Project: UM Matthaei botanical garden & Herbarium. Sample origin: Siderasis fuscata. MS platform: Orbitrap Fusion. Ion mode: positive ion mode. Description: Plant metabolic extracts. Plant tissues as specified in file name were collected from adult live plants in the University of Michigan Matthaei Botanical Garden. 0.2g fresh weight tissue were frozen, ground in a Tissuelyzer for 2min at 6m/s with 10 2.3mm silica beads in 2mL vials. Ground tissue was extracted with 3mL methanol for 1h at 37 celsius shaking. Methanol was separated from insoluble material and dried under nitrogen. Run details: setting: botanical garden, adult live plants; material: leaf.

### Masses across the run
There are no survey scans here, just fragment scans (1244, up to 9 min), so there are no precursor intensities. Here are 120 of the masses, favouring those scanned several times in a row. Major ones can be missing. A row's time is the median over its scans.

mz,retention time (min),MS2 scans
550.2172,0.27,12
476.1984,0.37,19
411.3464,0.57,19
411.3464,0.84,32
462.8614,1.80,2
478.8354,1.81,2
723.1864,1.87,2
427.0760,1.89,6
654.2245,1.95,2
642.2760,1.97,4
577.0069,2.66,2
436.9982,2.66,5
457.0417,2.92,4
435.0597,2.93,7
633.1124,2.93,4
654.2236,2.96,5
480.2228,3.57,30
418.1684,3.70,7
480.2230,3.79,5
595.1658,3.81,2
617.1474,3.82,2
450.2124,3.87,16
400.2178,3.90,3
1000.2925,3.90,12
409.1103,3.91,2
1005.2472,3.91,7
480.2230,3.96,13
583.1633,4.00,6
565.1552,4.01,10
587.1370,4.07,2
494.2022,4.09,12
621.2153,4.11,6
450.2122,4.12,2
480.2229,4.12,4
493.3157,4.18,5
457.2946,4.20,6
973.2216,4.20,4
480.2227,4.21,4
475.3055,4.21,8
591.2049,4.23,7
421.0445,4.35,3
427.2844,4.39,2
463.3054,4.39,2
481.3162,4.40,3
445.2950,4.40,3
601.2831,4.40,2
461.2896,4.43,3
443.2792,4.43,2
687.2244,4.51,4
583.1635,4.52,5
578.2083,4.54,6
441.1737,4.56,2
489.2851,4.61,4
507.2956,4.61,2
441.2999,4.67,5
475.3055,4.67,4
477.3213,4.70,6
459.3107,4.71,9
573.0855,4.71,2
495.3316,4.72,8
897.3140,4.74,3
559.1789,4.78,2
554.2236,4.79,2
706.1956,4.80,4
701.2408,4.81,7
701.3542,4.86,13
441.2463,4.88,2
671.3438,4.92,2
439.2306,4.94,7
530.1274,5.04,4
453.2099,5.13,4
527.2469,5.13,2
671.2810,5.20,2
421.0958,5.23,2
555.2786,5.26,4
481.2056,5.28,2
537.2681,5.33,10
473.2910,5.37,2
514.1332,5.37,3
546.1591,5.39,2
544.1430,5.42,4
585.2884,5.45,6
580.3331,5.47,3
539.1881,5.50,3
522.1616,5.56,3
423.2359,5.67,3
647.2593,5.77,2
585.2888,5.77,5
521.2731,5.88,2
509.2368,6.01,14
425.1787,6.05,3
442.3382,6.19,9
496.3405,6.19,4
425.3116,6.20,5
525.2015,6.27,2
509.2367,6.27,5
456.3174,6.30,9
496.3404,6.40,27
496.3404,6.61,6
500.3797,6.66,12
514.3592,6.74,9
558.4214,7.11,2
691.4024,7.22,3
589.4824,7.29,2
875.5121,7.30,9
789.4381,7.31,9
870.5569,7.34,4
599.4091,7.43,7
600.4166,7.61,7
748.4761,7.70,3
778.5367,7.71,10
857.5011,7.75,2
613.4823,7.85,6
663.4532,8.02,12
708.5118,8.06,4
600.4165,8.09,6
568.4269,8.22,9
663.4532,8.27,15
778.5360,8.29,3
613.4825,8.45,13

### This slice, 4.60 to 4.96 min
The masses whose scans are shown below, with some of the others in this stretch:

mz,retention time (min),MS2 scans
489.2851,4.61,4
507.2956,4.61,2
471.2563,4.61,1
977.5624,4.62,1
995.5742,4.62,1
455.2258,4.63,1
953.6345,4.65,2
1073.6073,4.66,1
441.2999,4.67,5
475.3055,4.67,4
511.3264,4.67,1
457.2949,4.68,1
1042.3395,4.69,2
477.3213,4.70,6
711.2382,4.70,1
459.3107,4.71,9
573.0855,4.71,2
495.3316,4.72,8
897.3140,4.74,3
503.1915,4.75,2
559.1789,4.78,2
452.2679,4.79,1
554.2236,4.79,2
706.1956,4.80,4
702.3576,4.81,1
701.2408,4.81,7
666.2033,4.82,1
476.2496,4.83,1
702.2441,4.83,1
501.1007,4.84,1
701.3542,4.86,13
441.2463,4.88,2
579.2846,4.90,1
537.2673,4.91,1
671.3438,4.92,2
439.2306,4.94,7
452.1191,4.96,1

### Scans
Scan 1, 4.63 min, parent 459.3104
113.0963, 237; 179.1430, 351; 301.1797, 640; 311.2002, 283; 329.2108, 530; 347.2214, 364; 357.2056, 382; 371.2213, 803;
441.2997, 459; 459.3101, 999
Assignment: Level 3: related to the [M+H-2H2O]+ ion of Ecdysterone, CC(C)(O)CCC(O)C(C)(O)C1CCC2(O)C3=CC(=O)C4CC(O)C(O)CC4(C)C3CCC12C, with +CH2 (+14.0157 Da). (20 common, 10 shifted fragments) That gives C28H43O5+. The scaffold is a hypothesis.
Peak formulas, by exact mass:
m/z 459.3101 C28H43O5+ precursor
m/z 441.2997 C28H41O4+ (loss of H2O)
m/z 371.2213 C23H31O4+ (loss of C5H12O)
m/z 357.2056 C22H29O4+
m/z 347.2214 C21H31O4+
m/z 329.2108 C21H29O3+
m/z 311.2002 C21H27O2+
m/z 301.1797 C19H25O3+
m/z 179.1430 C12H19O+
m/z 113.0963 C7H13O+

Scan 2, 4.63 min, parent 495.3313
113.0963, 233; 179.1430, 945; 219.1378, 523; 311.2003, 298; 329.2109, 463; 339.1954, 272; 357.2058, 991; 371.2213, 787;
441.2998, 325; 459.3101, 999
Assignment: Level 2: C28H46O7 | [M+H]+ | CC(CC(O)C(C)(O)C1CCC2(O)C3=C(CCC12C)C1(C)CC(O)C(O)CC1C(=O)C3)C(C)(C)O Alternative with the same formula: Panuosterone (CC(C)C(C)(O)CC(O)C(C)(O)C1CCC2(O)C3=CC(=O)C4CC(O)C(O)CC4(C)C3CCC12C).
Peak formulas, by exact mass:
m/z 459.3101 C28H43O5+ (loss of 2 H2O)
m/z 441.2998 C28H41O4+ (loss of 3 H2O)
m/z 219.1378 C14H19O2+
m/z 179.1430 C12H19O+
m/z 113.0963 C7H13O+

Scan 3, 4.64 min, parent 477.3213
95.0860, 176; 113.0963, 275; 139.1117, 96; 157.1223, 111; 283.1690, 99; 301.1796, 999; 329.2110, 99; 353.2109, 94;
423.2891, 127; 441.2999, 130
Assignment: Appears at about the same time as scan 2, and together they fit one molecule, C28H46O7, as [M+H]+ there and [M+H-H2O]+ here. That would make the ion C28H45O6+.
Peak formulas, by exact mass:
m/z 441.2999 C28H41O4+ (loss of 2 H2O)
m/z 423.2891 C28H39O3+ (loss of 3 H2O)
m/z 329.2110 C21H29O3+
m/z 301.1796 C19H25O3+
m/z 157.1223 C9H17O2+
m/z 139.1117 C9H15O+
m/z 113.0963 C7H13O+
m/z 95.0860 C7H11+

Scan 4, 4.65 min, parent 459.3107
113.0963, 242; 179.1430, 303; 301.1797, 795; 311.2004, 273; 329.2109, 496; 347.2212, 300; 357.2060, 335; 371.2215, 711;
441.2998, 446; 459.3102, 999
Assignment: Comes out with scan 2, and together they fit one molecule, C28H46O7, as [M+H]+ there and [M+H-2H2O]+ here. That would make the ion C28H43O5+.
Peak formulas, by exact mass:
m/z 459.3102 C28H43O5+ precursor
m/z 441.2998 C28H41O4+ (loss of H2O)
m/z 371.2215 C23H31O4+ (loss of C5H12O)
m/z 357.2060 C22H29O4+
m/z 347.2212 C21H31O4+
m/z 329.2109 C21H29O3+
m/z 311.2004 C21H27O2+
m/z 301.1797 C19H25O3+
m/z 179.1430 C12H19O+
m/z 113.0963 C7H13O+

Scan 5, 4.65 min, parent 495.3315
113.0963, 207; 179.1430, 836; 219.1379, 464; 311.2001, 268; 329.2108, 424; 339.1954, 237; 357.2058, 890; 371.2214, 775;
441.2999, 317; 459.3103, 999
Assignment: [M+H]+ of C28H46O7; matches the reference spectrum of CC(CC(O)C(C)(O)C1CCC2(O)C3=C(CCC12C)C1(C)CC(O)C(O)CC1C(=O)C3)C(C)(C)O. Ambiguous: Panuosterone (CC(C)C(C)(O)CC(O)C(C)(O)C1CCC2(O)C3=CC(=O)C4CC(O)C(O)CC4(C)C3CCC12C) fits too.
Peak formulas, by exact mass:
m/z 459.3103 C28H43O5+ (loss of 2 H2O)
m/z 441.2999 C28H41O4+ (loss of 3 H2O)
m/z 219.1379 C14H19O2+
m/z 179.1430 C12H19O+
m/z 113.0963 C7H13O+

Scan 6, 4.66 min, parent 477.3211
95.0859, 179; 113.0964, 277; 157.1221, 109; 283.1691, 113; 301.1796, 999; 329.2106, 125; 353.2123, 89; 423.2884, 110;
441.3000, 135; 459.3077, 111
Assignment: Appears at about the same time as scan 2, and the two masses fit one molecule, C28H46O7, as [M+H]+ there and [M+H-H2O]+ here. So this ion is probably C28H45O6+.
Peak formulas, by exact mass:
m/z 441.3000 C28H41O4+ (loss of 2 H2O)
m/z 423.2884 C28H39O3+ (loss of 3 H2O)
m/z 329.2106 C21H29O3+
m/z 301.1796 C19H25O3+
m/z 157.1221 C9H17O2+
m/z 113.0964 C7H13O+
m/z 95.0859 C7H11+

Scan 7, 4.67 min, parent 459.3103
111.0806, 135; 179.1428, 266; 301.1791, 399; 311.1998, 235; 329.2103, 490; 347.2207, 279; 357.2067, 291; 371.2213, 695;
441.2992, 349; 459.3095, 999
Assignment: Appears at about the same time as scan 2, and the two masses fit one molecule, C28H46O7, as [M+H]+ there and [M+H-2H2O]+ here. The ion is then C28H43O5+.
Peak formulas, by exact mass:
m/z 459.3095 C28H43O5+ precursor
m/z 441.2992 C28H41O4+ (loss of H2O)
m/z 371.2213 C23H31O4+ (loss of C5H12O)
m/z 357.2067 C22H29O4+
m/z 347.2207 C21H31O4+
m/z 329.2103 C21H29O3+
m/z 311.1998 C21H27O2+
m/z 301.1791 C19H25O3+
m/z 179.1428 C12H19O+
m/z 111.0806 C7H11O+

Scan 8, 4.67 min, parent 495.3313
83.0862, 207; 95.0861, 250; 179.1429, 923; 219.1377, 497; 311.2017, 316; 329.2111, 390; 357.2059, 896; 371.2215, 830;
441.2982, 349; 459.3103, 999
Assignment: Tentatively CC(CC(O)C(C)(O)C1CCC2(O)C3=C(CCC12C)C1(C)CC(O)C(O)CC1C(=O)C3)C(C)(C)O (C28H46O7, [M+H]+). (p = 0.56).
Candidates for C28H46O7 [M+H]+, with the chance of each:
CC(CC(O)C(C)(O)C1CCC2(O)C3=C(CCC12C)C1(C)CC(O)C(O)CC1C(=O)C3)C(C)(C)O (56%)
Panuosterone, CC(C)C(C)(O)CC(O)C(C)(O)C1CCC2(O)C3=CC(=O)C4CC(O)C(O)CC4(C)C3CCC12C (20%)
makisterone B, CC(CO)C(C)CC(O)C(C)(O)C1CCC2(O)C3=CC(=O)C4CC(O)C(O)CC4(C)C3CCC12C (9%)
CC(CO)CC(C)C(O)C(C)(O)C1CCC2(O)C3=CC(=O)C4CC(O)C(O)CC4(C)C3CCC12C (4%)
none of these (11%)
Peak formulas, by exact mass:
m/z 459.3103 C28H43O5+ (loss of 2 H2O)
m/z 441.2982 C28H41O4+ (loss of 3 H2O)
m/z 219.1377 C14H19O2+
m/z 179.1429 C12H19O+
m/z 95.0861 C7H11+
m/z 83.0862 C6H11+

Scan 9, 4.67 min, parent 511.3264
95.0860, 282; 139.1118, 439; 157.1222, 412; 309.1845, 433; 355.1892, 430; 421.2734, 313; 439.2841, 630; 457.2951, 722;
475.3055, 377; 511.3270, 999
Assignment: Best ion formula, uncertain: C28H47O8+. (p = 0.89).
Candidates for C28H46O8 [M+H]+, with the chance of each:
CC(CC(O)C(C)(O)C1CCC2(O)C3=CC(=O)C4(O)CC(O)C(O)CC4(C)C3CCC12C)C(C)(C)O (14%)
25-hydroxy-atrotosterone A, CC(CC(O)C(C)(O)C1CCC2(O)C3=CC(=O)C4CC(O)C(O)CC4(C)C3C(O)CC12C)C(C)(C)O (5%)
CC(CO)C(C)CC(O)C(C)(O)C1CCC2(O)C3=CC(=O)C4(O)CC(O)C(O)CC4(C)C3CCC12C (3%)
none of these (78%)
Peak formulas, by exact mass:
m/z 511.3270 C28H47O8+ precursor
m/z 475.3055 C28H43O6+ (loss of 2 H2O)
m/z 457.2951 C28H41O5+ (loss of 3 H2O)
m/z 439.2841 C28H39O4+
m/z 421.2734 C28H37O3+
m/z 157.1222 C9H17O2+
m/z 139.1118 C9H15O+
m/z 95.0860 C7H11+

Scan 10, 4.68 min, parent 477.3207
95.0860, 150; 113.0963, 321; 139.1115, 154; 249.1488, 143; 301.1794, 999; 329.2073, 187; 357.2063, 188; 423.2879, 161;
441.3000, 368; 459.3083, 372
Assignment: Appears at about the same time as scan 2, and the two masses fit one molecule, C28H46O7, as [M+H]+ there and [M+H-H2O]+ here. From this scan alone: [M+H-H2O]+ of C28H46O7; a weak lead is Makisteron-A, CC(CC(O)C(C)(O)C1CCC2(O)C3=CC(=O)C4CC(O)C(O)CC4(C)C3CCC12C)C(C)(C)O or something close to it. (p = 0.50).
Candidates, with the chance of each:
Makisteron-A, CC(CC(O)C(C)(O)C1CCC2(O)C3=CC(=O)C4CC(O)C(O)CC4(C)C3CCC12C)C(C)(C)O as [M+H-H2O]+ (27%)
makisterone B, CC(CO)C(C)CC(O)C(C)(O)C1CCC2(O)C3=CC(=O)C4CC(O)C(O)CC4(C)C3CCC12C as [M+H-H2O]+ (7%)
CC(C)C(C)C1OC1C(C)(O)C1CCC2(O)C3=CC(=O)C4CC(O)C(O)CC4(C)C3CCC12C as [M+H]+ (6%)
CC(C)(O)CCCC(O)C(C)(O)C1CCC2(O)C3=CC(=O)C4CC(O)C(O)CC4(C)C3CCC12C as [M+H-H2O]+ (in silico) (3%)
none of these (57%)
Peak formulas, by exact mass:
m/z 441.3000 C28H41O4+ (loss of 2 H2O)
m/z 423.2879 C28H39O3+ (loss of 3 H2O)
m/z 301.1794 C19H25O3+
m/z 249.1488 C15H21O3+
m/z 139.1115 C9H15O+
m/z 113.0963 C7H13O+
m/z 95.0860 C7H11+

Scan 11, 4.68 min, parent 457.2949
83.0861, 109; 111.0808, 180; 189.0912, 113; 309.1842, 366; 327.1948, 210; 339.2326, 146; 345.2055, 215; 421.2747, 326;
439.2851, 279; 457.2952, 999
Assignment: Best ion formula, uncertain: C28H41O5+. (p = 0.88).
Peak formulas, by exact mass:
m/z 457.2952 C28H41O5+ precursor
m/z 439.2851 C28H39O4+ (loss of H2O)
m/z 421.2747 C28H37O3+ (loss of 2 H2O)
m/z 345.2055 C21H29O4+
m/z 339.2326 C23H31O2+
m/z 327.1948 C21H27O3+
m/z 309.1842 C21H25O2+
m/z 189.0912 C12H13O2+
m/z 111.0808 C7H11O+
m/z 83.0861 C6H11+

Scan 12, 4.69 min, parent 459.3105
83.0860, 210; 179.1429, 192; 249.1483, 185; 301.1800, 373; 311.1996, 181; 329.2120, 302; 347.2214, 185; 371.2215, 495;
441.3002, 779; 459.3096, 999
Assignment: Comes out with scan 2, and together they fit one molecule, C28H46O7, as [M+H]+ there and [M+H-2H2O]+ here. The ion is then C28H43O5+.
Peak formulas, by exact mass:
m/z 459.3096 C28H43O5+ precursor
m/z 441.3002 C28H41O4+ (loss of H2O)
m/z 371.2215 C23H31O4+ (loss of C5H12O)
m/z 347.2214 C21H31O4+
m/z 329.2120 C21H29O3+
m/z 311.1996 C21H27O2+
m/z 301.1800 C19H25O3+
m/z 249.1483 C15H21O3+
m/z 179.1429 C12H19O+
m/z 83.0860 C6H11+

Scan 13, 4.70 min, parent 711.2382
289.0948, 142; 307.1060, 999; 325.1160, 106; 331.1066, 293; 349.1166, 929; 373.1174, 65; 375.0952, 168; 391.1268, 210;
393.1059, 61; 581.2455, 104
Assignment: Best ion formula, uncertain: C31H42NaO17+. The selected precursor is its M+2 isotope peak.

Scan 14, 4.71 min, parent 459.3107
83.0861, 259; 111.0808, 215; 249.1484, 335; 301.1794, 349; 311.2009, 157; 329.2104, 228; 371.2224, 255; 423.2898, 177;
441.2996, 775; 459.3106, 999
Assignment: Appears at about the same time as scan 2, and together they fit one molecule, C28H46O7, as [M+H]+ there and [M+H-2H2O]+ here. So this ion is probably C28H43O5+.
Peak formulas, by exact mass:
m/z 459.3106 C28H43O5+ precursor
m/z 441.2996 C28H41O4+ (loss of H2O)
m/z 423.2898 C28H39O3+ (loss of 2 H2O)
m/z 371.2224 C23H31O4+ (loss of C5H12O)
m/z 329.2104 C21H29O3+
m/z 301.1794 C19H25O3+
m/z 249.1484 C15H21O3+
m/z 111.0808 C7H11O+
m/z 83.0861 C6H11+

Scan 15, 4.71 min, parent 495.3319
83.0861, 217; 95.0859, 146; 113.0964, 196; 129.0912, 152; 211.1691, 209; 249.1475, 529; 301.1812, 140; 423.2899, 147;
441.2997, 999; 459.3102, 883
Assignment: Likely formula C28H46O7 ([M+H]+, ion C28H47O7+). (p = 0.72). Likely class: Steroids and steroid derivatives.
Candidates for C28H46O7 [M+H]+, with the chance of each:
Makisteron-A, CC(CC(O)C(C)(O)C1CCC2(O)C3=CC(=O)C4CC(O)C(O)CC4(C)C3CCC12C)C(C)(C)O (11%)
makisterone B, CC(CO)C(C)CC(O)C(C)(O)C1CCC2(O)C3=CC(=O)C4CC(O)C(O)CC4(C)C3CCC12C (5%)
Panuosterone, CC(C)C(C)(O)CC(O)C(C)(O)C1CCC2(O)C3=CC(=O)C4CC(O)C(O)CC4(C)C3CCC12C (5%)
CC(CC(C)(C)O)C(O)C(C)(O)C1CCC2(O)C3=CC(=O)C4CC(O)C(O)CC4(C)C3CCC12C (3%)
none of these (76%)
Peak formulas, by exact mass:
m/z 459.3102 C28H43O5+ (loss of 2 H2O)
m/z 441.2997 C28H41O4+ (loss of 3 H2O)
m/z 423.2899 C28H39O3+
m/z 211.1691 C13H23O2+
m/z 129.0912 C7H13O2+
m/z 113.0964 C7H13O+
m/z 95.0859 C7H11+
m/z 83.0861 C6H11+

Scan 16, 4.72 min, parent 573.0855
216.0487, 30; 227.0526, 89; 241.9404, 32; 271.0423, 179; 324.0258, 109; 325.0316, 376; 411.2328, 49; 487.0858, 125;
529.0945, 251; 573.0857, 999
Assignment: C24H22O15, [M+Na]+: Quercetin 3-O-malonylglucoside or an isomer (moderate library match). O=C(O)CC(=O)OCC1OC(Oc2c(-c3ccc(O)c(O)c3)oc3cc(O)cc(O)c3c2=O)C(O)C(O)C1O.
Peak formulas, by exact mass:
m/z 573.0857 C24H22NaO15+ precursor
m/z 529.0945 C23H22NaO13+ (loss of CO2)
m/z 487.0858 C21H20NaO12+ (loss of C3H2O3)
m/z 325.0316 C15H10NaO7+
m/z 271.0423 C9H12NaO8+
m/z 227.0526 C8H12NaO6+

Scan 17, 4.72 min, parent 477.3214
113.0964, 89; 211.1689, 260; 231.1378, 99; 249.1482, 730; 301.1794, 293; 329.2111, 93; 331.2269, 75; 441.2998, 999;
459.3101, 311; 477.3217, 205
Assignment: Appears at about the same time as scan 2, and the two masses fit one molecule, C28H46O7, as [M+H]+ there and [M+H-H2O]+ here. So this ion is probably C28H45O6+.
Peak formulas, by exact mass:
m/z 477.3217 C28H45O6+ precursor
m/z 459.3101 C28H43O5+ (loss of H2O)
m/z 441.2998 C28H41O4+ (loss of 2 H2O)
m/z 331.2269 C21H31O3+
m/z 329.2111 C21H29O3+
m/z 301.1794 C19H25O3+
m/z 249.1482 C15H21O3+
m/z 231.1378 C15H19O2+
m/z 211.1689 C13H23O2+
m/z 113.0964 C7H13O+

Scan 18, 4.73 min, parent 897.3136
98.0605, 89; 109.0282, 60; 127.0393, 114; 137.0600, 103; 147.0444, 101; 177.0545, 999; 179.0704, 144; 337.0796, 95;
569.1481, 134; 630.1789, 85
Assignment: Small ions: 127.0393 C6H7O3+, 98.0605 C5H8NO+.

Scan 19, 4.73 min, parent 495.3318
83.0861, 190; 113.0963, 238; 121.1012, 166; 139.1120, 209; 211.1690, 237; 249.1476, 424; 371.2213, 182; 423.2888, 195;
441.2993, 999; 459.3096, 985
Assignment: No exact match. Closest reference: Ecdysterone, CC(C)(O)CCC(O)C(C)(O)C1CCC2(O)C3=C(CCC12C)C1(C)CC(O)C(O)CC1C(=O)C3 ([M+H]+ 481.3160), shifted by +14.0157 (+CH2). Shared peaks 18, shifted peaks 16. Likely C28H46O7, observed as [M+H]+. The scaffold is a hypothesis.
Peak formulas, by exact mass:
m/z 459.3096 C28H43O5+ (loss of 2 H2O)
m/z 441.2993 C28H41O4+ (loss of 3 H2O)
m/z 423.2888 C28H39O3+
m/z 249.1476 C15H21O3+
m/z 139.1120 C9H15O+
m/z 121.1012 C9H13+
m/z 113.0963 C7H13O+
m/z 83.0861 C6H11+

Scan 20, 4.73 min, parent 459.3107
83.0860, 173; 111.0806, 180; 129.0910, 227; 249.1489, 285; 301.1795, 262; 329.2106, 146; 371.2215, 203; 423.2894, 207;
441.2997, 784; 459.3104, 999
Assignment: Appears at about the same time as scan 2, and the two masses fit one molecule, C28H46O7, as [M+H]+ there and [M+H-2H2O]+ here. The ion is then C28H43O5+.
Peak formulas, by exact mass:
m/z 459.3104 C28H43O5+ precursor
m/z 441.2997 C28H41O4+ (loss of H2O)
m/z 423.2894 C28H39O3+ (loss of 2 H2O)
m/z 371.2215 C23H31O4+ (loss of C5H12O)
m/z 329.2106 C21H29O3+
m/z 301.1795 C19H25O3+
m/z 249.1489 C15H21O3+
m/z 129.0910 C7H13O2+
m/z 111.0806 C7H11O+
m/z 83.0860 C6H11+

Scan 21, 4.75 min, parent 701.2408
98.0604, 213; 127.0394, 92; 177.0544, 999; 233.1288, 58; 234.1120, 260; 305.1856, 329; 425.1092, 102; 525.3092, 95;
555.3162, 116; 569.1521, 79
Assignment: Best ion formula, uncertain: C33H42NaO15+. A better scan would help confirm this. (p = 0.71).
Peak formulas, by exact mass:
m/z 569.1521 C25H29O15+
m/z 425.1092 C19H21O11+
m/z 177.0544 C10H9O3+
m/z 127.0394 C6H7O3+

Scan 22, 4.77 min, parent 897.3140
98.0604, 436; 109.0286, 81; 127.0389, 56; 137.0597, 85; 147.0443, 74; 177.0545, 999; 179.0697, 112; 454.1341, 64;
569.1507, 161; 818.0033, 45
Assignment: Small ions: 109.0286 C6H5O2+, 98.0604 C5H8NO+.

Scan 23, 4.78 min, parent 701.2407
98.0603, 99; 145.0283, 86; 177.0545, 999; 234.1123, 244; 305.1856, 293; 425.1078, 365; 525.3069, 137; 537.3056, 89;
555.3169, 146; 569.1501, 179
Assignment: Best ion formula, uncertain: C33H42NaO15+. A better scan would help confirm this. (p = 0.71).
Peak formulas, by exact mass:
m/z 177.0545 C10H9O3+
m/z 145.0283 C9H5O2+

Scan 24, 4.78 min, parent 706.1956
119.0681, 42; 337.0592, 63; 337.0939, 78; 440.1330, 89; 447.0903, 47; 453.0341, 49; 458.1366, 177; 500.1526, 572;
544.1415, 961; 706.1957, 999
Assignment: Best ion formula, uncertain: C30H37NNaO17+. This ion alone may not settle the call. (p = 0.69).
Peak formulas, by exact mass:
m/z 706.1957 C30H37NNaO17+ precursor
m/z 544.1415 C24H27NNaO12+
m/z 500.1526 C23H27NNaO10+
m/z 458.1366 C12H28NO17+
m/z 447.0903 C19H20NaO11+

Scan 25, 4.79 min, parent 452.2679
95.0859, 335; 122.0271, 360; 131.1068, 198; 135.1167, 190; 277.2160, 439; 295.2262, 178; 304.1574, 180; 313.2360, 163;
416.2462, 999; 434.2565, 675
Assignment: Ranked ion formulas (unconfirmed): C21H42NO7S+, score 0.54. If right, neutral C21H41NO7S, [M+H]+. Under C21H42NO7S+: assigned ions: 434.2565 C21H40NO6S+, 416.2462 C21H38NO5S+, 304.1574 C14H26NO4S+, 295.2262 C18H31O3+, 277.2160 C18H29O2+, 135.1167 C10H15+, 131.1068 C7H15O2+, 122.0271 C3H8NO2S+, 95.0859 C7H11+. Losses from the precursor: H2O to 434.2565, 2 H2O to 416.2462.

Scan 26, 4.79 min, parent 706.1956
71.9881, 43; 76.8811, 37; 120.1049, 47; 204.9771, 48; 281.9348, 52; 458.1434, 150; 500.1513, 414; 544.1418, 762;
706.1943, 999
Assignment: Best ion formula, uncertain: C30H37NNaO17+. This ion alone may not settle the call. (p = 0.57).
Peak formulas, by exact mass:
m/z 706.1943 C30H37NNaO17+ precursor
m/z 544.1418 C24H27NNaO12+
m/z 500.1513 C23H27NNaO10+

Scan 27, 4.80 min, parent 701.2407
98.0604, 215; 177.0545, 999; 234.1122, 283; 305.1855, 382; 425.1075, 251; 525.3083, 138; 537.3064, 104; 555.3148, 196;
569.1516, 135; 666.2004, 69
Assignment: Best ion formula, uncertain: C33H42NaO15+. A better scan would help confirm this. (p = 0.72).
Peak formulas, by exact mass:
m/z 569.1516 C25H29O15+
m/z 177.0545 C10H9O3+

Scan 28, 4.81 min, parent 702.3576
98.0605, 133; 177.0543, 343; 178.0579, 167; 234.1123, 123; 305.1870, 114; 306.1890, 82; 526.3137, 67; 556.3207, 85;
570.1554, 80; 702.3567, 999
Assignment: Likely formula C39H48N4O8 ([M+H]+, ion C39H49N4O8+). (p = 0.90) Likely class: Cinnamic acids and derivatives. The selected precursor is its M+1 isotope peak.

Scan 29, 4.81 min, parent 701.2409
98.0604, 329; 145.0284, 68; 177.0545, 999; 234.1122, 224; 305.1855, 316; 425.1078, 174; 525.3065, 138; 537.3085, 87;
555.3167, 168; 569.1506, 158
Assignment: Best ion formula, uncertain: C33H42NaO15+. A better scan would help confirm this. (p = 0.72).
Peak formulas, by exact mass:
m/z 177.0545 C10H9O3+
m/z 145.0284 C9H5O2+

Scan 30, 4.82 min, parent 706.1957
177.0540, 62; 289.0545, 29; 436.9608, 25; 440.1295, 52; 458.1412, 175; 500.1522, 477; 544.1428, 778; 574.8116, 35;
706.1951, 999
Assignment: Ranked ion formulas (unconfirmed): C30H37NNaO17+, score 0.52; C25H41NO20P+, score 0.40. If right, neutral C30H37NO17, [M+Na]+. Under C30H37NNaO17+: peaks explained: 500.1522 C23H27NNaO10+, 458.1412 C21H25NNaO9+, 177.0540 C10H9O3+. Losses from the precursor: C6H10O5 to 544.1428.

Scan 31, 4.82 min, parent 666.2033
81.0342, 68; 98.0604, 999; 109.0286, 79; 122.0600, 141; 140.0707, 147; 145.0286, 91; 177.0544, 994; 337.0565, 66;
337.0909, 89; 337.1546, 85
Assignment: Best ion formula, uncertain: C30H36NO16+. (p = 0.54).
Peak formulas, by exact mass:
m/z 337.0909 C16H17O8+
m/z 337.0565 C15H13O9+
m/z 177.0544 C10H9O3+
m/z 145.0286 C9H5O2+
m/z 140.0707 C7H10NO2+
m/z 122.0600 C7H8NO+
m/z 109.0286 C6H5O2+
m/z 98.0604 C5H8NO+
m/z 81.0342 C5H5O+

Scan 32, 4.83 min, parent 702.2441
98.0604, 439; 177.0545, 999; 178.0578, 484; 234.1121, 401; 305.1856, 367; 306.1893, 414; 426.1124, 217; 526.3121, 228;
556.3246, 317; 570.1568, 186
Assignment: Small ions: 98.0604 C5H8NO+.

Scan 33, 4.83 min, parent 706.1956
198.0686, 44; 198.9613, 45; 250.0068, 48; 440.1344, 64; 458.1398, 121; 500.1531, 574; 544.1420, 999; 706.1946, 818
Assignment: Best ion formula, uncertain: C30H37NNaO17+. This ion alone may not settle the call. (p = 0.63).
Peak formulas, by exact mass:
m/z 706.1946 C30H37NNaO17+ precursor
m/z 544.1420 C24H27NNaO12+
m/z 458.1398 C18H27NaO12+•
m/z 440.1344 C23H22NO8+

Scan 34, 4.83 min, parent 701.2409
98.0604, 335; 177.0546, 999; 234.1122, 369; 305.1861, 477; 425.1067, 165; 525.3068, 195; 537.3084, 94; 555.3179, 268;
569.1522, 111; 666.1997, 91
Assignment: Best ion formula, uncertain: C33H42NaO15+. A better scan would help confirm this.

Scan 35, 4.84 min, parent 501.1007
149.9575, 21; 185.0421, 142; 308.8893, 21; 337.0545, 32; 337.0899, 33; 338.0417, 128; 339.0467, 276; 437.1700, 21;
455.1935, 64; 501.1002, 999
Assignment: [M+Na]+ of C22H22O12; a weak lead is Isorhamnetin-3-O-glucoside, COc1cc(-c2oc3cc(O)cc(O)c3c(=O)c2OC2OC(CO)C(O)C(O)C2O)ccc1O or something close to it. (p = 0.62).
Peak formulas, by exact mass:
m/z 501.1002 C22H22NaO12+ precursor
m/z 339.0467 C16H12NaO7+
m/z 338.0417 C16H11NaO7+•
m/z 337.0899 C14H18NaO8+
m/z 185.0421 C6H10NaO5+

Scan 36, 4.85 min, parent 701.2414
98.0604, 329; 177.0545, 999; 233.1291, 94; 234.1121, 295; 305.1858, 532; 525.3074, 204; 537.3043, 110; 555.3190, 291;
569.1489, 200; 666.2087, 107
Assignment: Best ion formula, uncertain: C33H42NaO15+. A better scan would help confirm this.

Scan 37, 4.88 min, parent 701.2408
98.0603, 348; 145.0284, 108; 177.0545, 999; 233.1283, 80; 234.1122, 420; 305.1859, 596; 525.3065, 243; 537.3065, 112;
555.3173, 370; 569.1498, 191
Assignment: Best ion formula, uncertain: C33H42NaO15+. A better scan would help confirm this.

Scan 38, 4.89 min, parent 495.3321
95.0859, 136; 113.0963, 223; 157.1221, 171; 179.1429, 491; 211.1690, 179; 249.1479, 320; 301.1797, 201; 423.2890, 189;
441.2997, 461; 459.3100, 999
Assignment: [M+H]+ of C28H46O7; a weak lead is Makisteron-A, CC(CC(O)C(C)(O)C1CCC2(O)C3=CC(=O)C4CC(O)C(O)CC4(C)C3CCC12C)C(C)(C)O or something close to it. (p = 0.51).
Candidates for C28H46O7 [M+H]+, with the chance of each:
Makisteron-A, CC(CC(O)C(C)(O)C1CCC2(O)C3=CC(=O)C4CC(O)C(O)CC4(C)C3CCC12C)C(C)(C)O (11%)
makisterone B, CC(CO)C(C)CC(O)C(C)(O)C1CCC2(O)C3=CC(=O)C4CC(O)C(O)CC4(C)C3CCC12C (5%)
Panuosterone, CC(C)C(C)(O)CC(O)C(C)(O)C1CCC2(O)C3=CC(=O)C4CC(O)C(O)CC4(C)C3CCC12C (5%)
CC(CC(C)(C)O)C(O)C(C)(O)C1CCC2(O)C3=CC(=O)C4CC(O)C(O)CC4(C)C3CCC12C (3%)
none of these (76%)
Peak formulas, by exact mass:
m/z 459.3100 C28H43O5+ (loss of 2 H2O)
m/z 441.2997 C28H41O4+ (loss of 3 H2O)
m/z 423.2890 C28H39O3+
m/z 249.1479 C15H21O3+
m/z 211.1690 C13H23O2+
m/z 179.1429 C12H19O+
m/z 157.1221 C9H17O2+
m/z 113.0963 C7H13O+
m/z 95.0859 C7H11+

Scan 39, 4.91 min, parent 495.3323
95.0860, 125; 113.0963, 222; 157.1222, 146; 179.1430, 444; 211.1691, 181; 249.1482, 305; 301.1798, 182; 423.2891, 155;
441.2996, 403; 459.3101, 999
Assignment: [M+H]+ of C28H46O7; a weak lead is Makisteron-A, CC(CC(O)C(C)(O)C1CCC2(O)C3=CC(=O)C4CC(O)C(O)CC4(C)C3CCC12C)C(C)(C)O or something close to it. (p = 0.51).
Candidates for C28H46O7 [M+H]+, with the chance of each:
Makisteron-A, CC(CC(O)C(C)(O)C1CCC2(O)C3=CC(=O)C4CC(O)C(O)CC4(C)C3CCC12C)C(C)(C)O (11%)
makisterone B, CC(CO)C(C)CC(O)C(C)(O)C1CCC2(O)C3=CC(=O)C4CC(O)C(O)CC4(C)C3CCC12C (5%)
Panuosterone, CC(C)C(C)(O)CC(O)C(C)(O)C1CCC2(O)C3=CC(=O)C4CC(O)C(O)CC4(C)C3CCC12C (5%)
CC(CC(C)(C)O)C(O)C(C)(O)C1CCC2(O)C3=CC(=O)C4CC(O)C(O)CC4(C)C3CCC12C (3%)
none of these (76%)
Peak formulas, by exact mass:
m/z 459.3101 C28H43O5+ (loss of 2 H2O)
m/z 441.2996 C28H41O4+ (loss of 3 H2O)
m/z 423.2891 C28H39O3+
m/z 249.1482 C15H21O3+
m/z 211.1691 C13H23O2+
m/z 179.1430 C12H19O+
m/z 157.1222 C9H17O2+
m/z 113.0963 C7H13O+
m/z 95.0860 C7H11+

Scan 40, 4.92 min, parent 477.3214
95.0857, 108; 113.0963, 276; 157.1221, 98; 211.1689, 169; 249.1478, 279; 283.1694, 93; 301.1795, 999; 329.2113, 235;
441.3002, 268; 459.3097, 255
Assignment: This mass peaks at the same time as that of scan 2, and the two masses fit one molecule, C28H46O7, as [M+H]+ there and [M+H-H2O]+ here. That would make the ion C28H45O6+.
Peak formulas, by exact mass:
m/z 459.3097 C28H43O5+ (loss of H2O)
m/z 441.3002 C28H41O4+ (loss of 2 H2O)
m/z 329.2113 C21H29O3+
m/z 301.1795 C19H25O3+
m/z 249.1478 C15H21O3+
m/z 211.1689 C13H23O2+
m/z 157.1221 C9H17O2+
m/z 113.0963 C7H13O+
m/z 95.0857 C7H11+

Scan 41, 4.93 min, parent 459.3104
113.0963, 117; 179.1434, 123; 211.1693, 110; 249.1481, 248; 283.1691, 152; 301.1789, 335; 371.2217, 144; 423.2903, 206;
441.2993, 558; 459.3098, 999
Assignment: This mass peaks at the same time as that of scan 2, and together they fit one molecule, C28H46O7, as [M+H]+ there and [M+H-2H2O]+ here. The ion is then C28H43O5+.
Peak formulas, by exact mass:
m/z 459.3098 C28H43O5+ precursor
m/z 441.2993 C28H41O4+ (loss of H2O)
m/z 423.2903 C28H39O3+ (loss of 2 H2O)
m/z 371.2217 C23H31O4+ (loss of C5H12O)
m/z 301.1789 C19H25O3+
m/z 283.1691 C19H23O2+
m/z 249.1481 C15H21O3+
m/z 179.1434 C12H19O+
m/z 113.0963 C7H13O+

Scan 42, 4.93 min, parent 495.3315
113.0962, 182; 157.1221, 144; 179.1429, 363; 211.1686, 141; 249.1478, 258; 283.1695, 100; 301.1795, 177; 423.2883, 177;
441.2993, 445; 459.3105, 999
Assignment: [M+H]+ of C28H46O7; a weak lead is Makisteron-A, CC(CC(O)C(C)(O)C1CCC2(O)C3=CC(=O)C4CC(O)C(O)CC4(C)C3CCC12C)C(C)(C)O or something close to it. (p = 0.51).
Candidates for C28H46O7 [M+H]+, with the chance of each:
Makisteron-A, CC(CC(O)C(C)(O)C1CCC2(O)C3=CC(=O)C4CC(O)C(O)CC4(C)C3CCC12C)C(C)(C)O (11%)
makisterone B, CC(CO)C(C)CC(O)C(C)(O)C1CCC2(O)C3=CC(=O)C4CC(O)C(O)CC4(C)C3CCC12C (5%)
Panuosterone, CC(C)C(C)(O)CC(O)C(C)(O)C1CCC2(O)C3=CC(=O)C4CC(O)C(O)CC4(C)C3CCC12C (5%)
CC(CC(C)(C)O)C(O)C(C)(O)C1CCC2(O)C3=CC(=O)C4CC(O)C(O)CC4(C)C3CCC12C (3%)
none of these (76%)
Peak formulas, by exact mass:
m/z 459.3105 C28H43O5+ (loss of 2 H2O)
m/z 441.2993 C28H41O4+ (loss of 3 H2O)
m/z 423.2883 C28H39O3+
m/z 249.1478 C15H21O3+
m/z 211.1686 C13H23O2+
m/z 179.1429 C12H19O+
m/z 157.1221 C9H17O2+
m/z 113.0962 C7H13O+

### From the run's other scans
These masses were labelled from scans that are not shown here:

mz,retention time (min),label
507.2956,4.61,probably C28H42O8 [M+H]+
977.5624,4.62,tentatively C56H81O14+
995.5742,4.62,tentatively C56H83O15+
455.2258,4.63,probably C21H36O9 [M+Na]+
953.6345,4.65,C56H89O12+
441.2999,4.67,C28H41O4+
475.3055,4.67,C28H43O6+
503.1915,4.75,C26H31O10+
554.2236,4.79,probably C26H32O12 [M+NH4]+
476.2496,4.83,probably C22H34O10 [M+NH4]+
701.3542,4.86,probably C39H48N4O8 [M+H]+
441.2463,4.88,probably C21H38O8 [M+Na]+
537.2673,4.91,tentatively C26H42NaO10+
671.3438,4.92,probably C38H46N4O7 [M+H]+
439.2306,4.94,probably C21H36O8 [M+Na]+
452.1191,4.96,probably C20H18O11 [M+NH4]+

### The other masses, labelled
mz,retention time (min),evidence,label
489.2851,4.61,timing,probably [M+H-H2O]+ of the molecule that gives 507.2956 (C28H42O8)
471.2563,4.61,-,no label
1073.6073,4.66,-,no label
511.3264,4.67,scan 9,tentatively C28H47O8+
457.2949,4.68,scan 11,tentatively C28H41O5+
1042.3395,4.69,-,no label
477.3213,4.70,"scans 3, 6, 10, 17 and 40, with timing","tentatively Makisteron-A or an isomer, C28H46O7 [M+H-H2O]+, though it may just be [M+H-H2O]+ of the molecule that gives 495.3316 (C28H46O7)"
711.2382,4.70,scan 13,perhaps an isotope peak of C31H42NaO17+
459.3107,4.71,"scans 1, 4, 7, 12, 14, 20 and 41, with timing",probably [M+H-2H2O]+ of the molecule that gives 495.3316 (C28H46O7)
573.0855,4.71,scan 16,"tentatively Quercetin 3-O-malonylglucoside or an isomer, C24H22O15 [M+Na]+"
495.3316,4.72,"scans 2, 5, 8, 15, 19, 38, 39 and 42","putatively CC(CC(O)C(C)(O)C1CCC2(O)C3=C(CCC12C)C1(C)CC(O)C(O)CC1C(=O)C3)C(C)(C)O or an isomer, C28H46O7 [M+H]+"
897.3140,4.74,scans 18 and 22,no label
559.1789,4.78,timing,probably [M+Na]+ of the molecule that gives 554.2236 (C26H32O12)
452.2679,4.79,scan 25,no label
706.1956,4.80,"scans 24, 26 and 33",tentatively C30H37NNaO17+
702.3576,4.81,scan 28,perhaps an isotope peak of C39H49N4O8+
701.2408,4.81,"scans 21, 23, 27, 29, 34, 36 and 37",tentatively C33H42NaO15+
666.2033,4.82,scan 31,tentatively C30H36NO16+
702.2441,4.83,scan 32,no label
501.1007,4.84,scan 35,"tentatively Isorhamnetin-3-O-glucoside or an isomer, C22H22O12 [M+Na]+"
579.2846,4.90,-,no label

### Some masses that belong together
- At 4.61 min, 2 masses probably come from one molecule, C28H42O8: 507.2956 [M+H]+ and 489.2851 [M+H-H2O]+.
- At 4.72 min, 2 masses probably come from one molecule, putatively CC(CC(O)C(C)(O)C1CCC2(O)C3=C(CCC12C)C1(C)CC(O)C(O)CC1C(=O)C3)C(C)(C)O or an isomer (C28H46O7): 495.3316 [M+H]+ and 459.3107 [M+H-2H2O]+.
- At 4.79 min, 2 masses probably come from one molecule, C26H32O12: 554.2236 [M+NH4]+ and 559.1789 [M+Na]+.